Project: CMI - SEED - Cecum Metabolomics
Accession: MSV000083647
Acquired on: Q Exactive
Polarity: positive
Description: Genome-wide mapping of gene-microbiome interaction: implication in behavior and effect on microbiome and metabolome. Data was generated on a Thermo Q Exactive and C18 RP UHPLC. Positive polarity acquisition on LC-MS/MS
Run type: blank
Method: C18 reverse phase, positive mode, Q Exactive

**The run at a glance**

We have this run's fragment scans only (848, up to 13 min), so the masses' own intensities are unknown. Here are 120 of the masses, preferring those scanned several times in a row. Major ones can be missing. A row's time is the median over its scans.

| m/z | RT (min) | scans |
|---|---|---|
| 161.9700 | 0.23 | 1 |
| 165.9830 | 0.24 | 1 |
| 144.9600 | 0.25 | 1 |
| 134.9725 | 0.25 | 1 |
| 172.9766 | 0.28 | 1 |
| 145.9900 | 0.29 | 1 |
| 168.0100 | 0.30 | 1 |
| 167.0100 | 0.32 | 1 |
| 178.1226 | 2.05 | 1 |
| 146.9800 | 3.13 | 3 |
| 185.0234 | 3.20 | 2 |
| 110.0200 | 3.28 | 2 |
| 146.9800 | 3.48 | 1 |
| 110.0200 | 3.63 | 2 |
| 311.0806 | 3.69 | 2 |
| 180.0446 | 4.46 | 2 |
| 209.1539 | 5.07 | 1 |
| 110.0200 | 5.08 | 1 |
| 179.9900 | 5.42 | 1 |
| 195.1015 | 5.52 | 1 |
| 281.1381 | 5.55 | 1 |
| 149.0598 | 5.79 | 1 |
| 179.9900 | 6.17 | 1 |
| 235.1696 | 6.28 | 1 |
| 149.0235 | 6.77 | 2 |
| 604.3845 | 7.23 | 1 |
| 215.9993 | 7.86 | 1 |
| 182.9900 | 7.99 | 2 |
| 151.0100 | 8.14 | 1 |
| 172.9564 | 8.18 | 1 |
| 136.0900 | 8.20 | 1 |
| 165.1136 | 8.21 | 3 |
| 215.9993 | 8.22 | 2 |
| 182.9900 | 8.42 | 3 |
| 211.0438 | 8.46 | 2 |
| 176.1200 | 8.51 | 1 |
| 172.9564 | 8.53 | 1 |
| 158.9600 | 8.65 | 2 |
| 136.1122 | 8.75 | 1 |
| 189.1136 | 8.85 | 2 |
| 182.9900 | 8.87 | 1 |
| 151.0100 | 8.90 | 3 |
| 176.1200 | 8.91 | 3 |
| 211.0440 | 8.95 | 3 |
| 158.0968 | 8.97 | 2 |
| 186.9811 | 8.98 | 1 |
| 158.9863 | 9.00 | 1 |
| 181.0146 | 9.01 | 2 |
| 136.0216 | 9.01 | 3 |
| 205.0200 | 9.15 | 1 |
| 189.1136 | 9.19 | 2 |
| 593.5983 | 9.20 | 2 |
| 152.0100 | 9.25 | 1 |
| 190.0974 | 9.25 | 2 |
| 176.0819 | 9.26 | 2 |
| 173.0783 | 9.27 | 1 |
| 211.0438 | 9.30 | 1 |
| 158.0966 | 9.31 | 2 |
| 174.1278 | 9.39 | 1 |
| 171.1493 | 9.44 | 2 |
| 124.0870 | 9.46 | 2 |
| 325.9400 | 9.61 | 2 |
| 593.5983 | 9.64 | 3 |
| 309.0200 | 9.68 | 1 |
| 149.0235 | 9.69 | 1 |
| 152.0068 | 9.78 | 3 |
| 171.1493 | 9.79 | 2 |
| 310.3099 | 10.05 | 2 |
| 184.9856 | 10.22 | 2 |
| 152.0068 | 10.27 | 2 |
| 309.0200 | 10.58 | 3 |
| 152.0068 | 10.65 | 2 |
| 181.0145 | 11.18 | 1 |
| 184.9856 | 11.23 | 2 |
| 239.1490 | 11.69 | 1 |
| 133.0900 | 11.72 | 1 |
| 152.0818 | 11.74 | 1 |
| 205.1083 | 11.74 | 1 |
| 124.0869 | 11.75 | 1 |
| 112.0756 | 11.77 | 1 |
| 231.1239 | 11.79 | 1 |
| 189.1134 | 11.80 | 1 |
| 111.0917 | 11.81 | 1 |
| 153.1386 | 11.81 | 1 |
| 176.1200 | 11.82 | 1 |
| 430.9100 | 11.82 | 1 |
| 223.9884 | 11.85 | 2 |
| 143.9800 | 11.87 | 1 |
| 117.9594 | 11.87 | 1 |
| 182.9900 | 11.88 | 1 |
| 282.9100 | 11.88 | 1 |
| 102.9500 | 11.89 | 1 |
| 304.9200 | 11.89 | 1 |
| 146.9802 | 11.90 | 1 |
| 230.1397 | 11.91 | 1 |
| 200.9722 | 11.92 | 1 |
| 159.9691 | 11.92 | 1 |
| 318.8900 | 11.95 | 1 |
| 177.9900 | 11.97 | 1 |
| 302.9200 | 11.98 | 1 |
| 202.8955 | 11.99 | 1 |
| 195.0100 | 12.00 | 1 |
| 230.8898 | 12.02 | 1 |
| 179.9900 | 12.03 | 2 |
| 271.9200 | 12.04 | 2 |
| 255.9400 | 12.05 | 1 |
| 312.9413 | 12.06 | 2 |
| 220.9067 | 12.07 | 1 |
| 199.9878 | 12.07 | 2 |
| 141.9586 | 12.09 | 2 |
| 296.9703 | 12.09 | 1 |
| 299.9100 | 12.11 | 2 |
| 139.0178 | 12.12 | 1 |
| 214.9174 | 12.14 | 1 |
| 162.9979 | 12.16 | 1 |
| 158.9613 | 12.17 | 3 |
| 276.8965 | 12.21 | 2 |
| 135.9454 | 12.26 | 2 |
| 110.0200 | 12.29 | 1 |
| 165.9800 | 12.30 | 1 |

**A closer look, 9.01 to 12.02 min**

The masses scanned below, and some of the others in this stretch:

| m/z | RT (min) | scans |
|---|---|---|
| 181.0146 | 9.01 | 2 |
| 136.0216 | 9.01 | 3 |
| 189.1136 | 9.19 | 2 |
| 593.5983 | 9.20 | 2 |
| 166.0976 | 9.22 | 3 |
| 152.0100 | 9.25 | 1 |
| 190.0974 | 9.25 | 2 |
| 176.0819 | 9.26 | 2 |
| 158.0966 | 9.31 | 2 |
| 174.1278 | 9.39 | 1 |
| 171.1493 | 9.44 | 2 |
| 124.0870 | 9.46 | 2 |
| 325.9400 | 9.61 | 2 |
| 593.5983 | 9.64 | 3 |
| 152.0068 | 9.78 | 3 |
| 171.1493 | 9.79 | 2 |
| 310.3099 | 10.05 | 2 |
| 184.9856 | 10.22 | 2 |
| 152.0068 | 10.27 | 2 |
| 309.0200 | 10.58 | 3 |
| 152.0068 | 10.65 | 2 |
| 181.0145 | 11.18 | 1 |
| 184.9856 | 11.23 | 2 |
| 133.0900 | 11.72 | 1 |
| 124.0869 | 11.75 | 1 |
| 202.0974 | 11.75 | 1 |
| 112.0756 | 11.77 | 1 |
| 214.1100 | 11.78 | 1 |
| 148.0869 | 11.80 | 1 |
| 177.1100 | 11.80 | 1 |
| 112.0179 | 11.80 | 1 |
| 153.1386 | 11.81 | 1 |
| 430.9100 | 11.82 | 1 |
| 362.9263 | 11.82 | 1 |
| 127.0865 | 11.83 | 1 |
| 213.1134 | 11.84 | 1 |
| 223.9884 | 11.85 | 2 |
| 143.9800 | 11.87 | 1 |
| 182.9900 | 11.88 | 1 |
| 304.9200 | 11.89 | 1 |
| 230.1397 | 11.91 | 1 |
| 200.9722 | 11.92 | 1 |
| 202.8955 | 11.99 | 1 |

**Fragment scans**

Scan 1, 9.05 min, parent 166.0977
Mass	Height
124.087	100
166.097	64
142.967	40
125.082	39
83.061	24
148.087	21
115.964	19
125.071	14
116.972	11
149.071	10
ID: C8H12N3O+; most likely C8H11N3O as [M+H]+. No structure assigned. Estimated probability 0.81.
Fragment ions: 166.097 precursor; 149.071 C8H9N2O+ (loss of NH3); 148.087 C8H10N3+ (loss of H2O); 125.071 C6H9N2O+ (loss of C2H3N); 124.087 C6H10N3+ (loss of C2H2O); 83.061 C4H7N2+ (loss of C4H5NO)

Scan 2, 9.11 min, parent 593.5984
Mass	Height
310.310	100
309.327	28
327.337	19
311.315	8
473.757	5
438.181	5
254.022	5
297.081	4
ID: [M+H]+ of C38H76N2O2; probably CCCCCCCCCCCCCCCCCC(=O)NCCNC(=O)CCCCCCCCCCCCCCCCC or a near isomer. Estimated probability 0.75. Likely class: Fatty Acyls.
Fragment ions: 327.337 C20H43N2O+; 310.310 C20H40NO+; 309.327 C20H41N2+

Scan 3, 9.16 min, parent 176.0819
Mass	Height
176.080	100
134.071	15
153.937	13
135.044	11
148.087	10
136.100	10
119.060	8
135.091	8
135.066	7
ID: The ion is C9H10N3O+.

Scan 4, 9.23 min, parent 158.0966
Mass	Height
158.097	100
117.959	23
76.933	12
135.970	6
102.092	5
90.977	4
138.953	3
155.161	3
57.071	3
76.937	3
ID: Reads as inorganic or metal-containing ion. Estimated probability 0.80.

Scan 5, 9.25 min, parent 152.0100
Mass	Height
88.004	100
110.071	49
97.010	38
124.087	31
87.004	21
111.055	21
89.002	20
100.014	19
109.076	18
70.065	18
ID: No confident formula. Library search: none.

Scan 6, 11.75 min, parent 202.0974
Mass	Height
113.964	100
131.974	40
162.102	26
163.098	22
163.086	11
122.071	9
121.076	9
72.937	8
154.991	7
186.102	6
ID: No confident formula. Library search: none.

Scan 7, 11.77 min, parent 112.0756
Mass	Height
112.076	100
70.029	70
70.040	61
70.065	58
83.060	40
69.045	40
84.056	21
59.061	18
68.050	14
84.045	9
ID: C6H10NO+; most likely C6H9NO as [M+H]+. No structure assigned.

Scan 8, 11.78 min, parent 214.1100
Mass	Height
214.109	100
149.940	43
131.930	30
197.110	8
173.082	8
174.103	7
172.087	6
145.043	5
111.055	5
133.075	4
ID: No confident formula. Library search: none.

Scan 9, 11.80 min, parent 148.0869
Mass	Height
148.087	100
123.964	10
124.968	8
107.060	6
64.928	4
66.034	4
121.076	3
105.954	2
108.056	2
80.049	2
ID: The ion is C8H10N3+. Possibly formed in the source.

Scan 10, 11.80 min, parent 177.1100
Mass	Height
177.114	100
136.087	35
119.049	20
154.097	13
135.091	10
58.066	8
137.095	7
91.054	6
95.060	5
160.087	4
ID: No confident formula. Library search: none.

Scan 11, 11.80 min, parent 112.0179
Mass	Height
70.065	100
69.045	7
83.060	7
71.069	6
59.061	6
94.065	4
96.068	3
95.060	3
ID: No confident formula. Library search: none.

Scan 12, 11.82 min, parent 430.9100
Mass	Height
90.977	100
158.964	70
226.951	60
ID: Reads as salt cluster ion. Estimated probability 0.80.

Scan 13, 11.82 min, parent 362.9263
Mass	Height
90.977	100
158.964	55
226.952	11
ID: Reads as salt cluster ion. Estimated probability 0.94.

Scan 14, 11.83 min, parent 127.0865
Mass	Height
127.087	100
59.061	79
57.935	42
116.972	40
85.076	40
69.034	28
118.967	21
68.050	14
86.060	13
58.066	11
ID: C6H11N2O+; most likely C6H10N2O as [M+H]+. No structure assigned. Estimated probability 0.90.
Fragment ions: 127.087 precursor; 86.060 C4H8NO+ (loss of C2H3N); 85.076 C4H9N2+ (loss of C2H2O); 69.034 C4H5O+ (loss of C2H6N2); 68.050 C4H6N+ (loss of C2H5NO); 59.061 C2H7N2+ (loss of C4H4O); 58.066 C3H8N+ (loss of C3H3NO)
Possible structures for C6H10N2O [M+H]+ (probability): 0.45 2,4-dimethyl-4,5-dihydro-1H-pyrimidin-6-one, CC1=NC(C)CC(=O)N1; 0.06 2-methyl-1,4,5,6-tetrahydro-1,3-diazepin-7-one, CC1=NCCCC(=O)N1; 0.49 other

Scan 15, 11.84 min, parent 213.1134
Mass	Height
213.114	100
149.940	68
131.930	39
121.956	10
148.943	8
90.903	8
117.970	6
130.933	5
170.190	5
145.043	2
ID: Reads as inorganic or metal-containing ion. A better scan would help confirm this. Estimated probability 0.78.

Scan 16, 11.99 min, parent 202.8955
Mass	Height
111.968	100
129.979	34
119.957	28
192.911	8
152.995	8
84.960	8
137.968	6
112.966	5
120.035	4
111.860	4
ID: Reads as inorganic or metal-containing ion. Estimated probability 0.80.

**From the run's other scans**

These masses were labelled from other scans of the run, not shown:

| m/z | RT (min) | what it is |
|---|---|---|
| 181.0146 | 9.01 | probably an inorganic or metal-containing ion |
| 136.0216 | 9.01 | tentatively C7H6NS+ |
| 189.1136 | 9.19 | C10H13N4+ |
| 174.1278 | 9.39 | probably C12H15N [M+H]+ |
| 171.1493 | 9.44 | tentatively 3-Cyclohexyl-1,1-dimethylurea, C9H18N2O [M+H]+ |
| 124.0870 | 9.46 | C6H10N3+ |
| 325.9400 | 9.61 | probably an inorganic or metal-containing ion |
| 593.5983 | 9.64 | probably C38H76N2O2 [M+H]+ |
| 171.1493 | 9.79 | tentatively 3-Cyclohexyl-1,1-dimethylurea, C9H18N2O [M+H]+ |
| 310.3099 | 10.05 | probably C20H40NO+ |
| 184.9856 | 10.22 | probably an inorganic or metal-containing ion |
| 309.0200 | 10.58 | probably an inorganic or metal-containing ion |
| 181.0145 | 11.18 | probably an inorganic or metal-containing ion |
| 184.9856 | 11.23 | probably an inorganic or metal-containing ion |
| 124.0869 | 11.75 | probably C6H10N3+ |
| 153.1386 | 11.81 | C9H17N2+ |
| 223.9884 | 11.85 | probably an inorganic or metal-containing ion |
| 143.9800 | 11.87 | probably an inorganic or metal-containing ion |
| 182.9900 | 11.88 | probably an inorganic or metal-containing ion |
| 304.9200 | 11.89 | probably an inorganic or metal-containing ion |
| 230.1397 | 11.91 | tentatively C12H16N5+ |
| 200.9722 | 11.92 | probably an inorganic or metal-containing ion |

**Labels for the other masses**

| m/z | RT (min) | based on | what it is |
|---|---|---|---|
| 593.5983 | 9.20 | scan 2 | likely CCCCCCCCCCCCCCCCCC(=O)NCCNC(=O)CCCCCCCCCCCCCCCCC or an isomer, C38H76N2O2 [M+H]+, usually a lab contaminant |
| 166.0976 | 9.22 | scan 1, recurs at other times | probably C8H11N3O [M+H]+ (perhaps background, or a peak's tail) |
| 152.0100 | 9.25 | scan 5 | no label |
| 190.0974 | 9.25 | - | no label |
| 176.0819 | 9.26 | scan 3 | probably C9H10N3O+ |
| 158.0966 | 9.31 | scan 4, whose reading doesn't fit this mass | no label |
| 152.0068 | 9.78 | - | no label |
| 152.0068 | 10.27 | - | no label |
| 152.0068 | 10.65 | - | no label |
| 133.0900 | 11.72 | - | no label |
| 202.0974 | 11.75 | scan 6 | no label |
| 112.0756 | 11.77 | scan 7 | probably C6H9NO [M+H]+ |
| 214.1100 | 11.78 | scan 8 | no label |
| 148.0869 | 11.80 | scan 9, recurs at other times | probably C8H10N3+ (perhaps background, or a peak's tail) |
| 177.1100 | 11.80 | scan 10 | no label |
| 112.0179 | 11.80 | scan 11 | no label |
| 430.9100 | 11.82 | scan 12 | probably a salt cluster ion |
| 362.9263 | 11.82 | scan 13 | probably a salt cluster ion |
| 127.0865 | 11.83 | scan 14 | probably C6H10N2O [M+H]+ |
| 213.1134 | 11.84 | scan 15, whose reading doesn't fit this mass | no label |
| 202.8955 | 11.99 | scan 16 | probably an inorganic or metal-containing ion |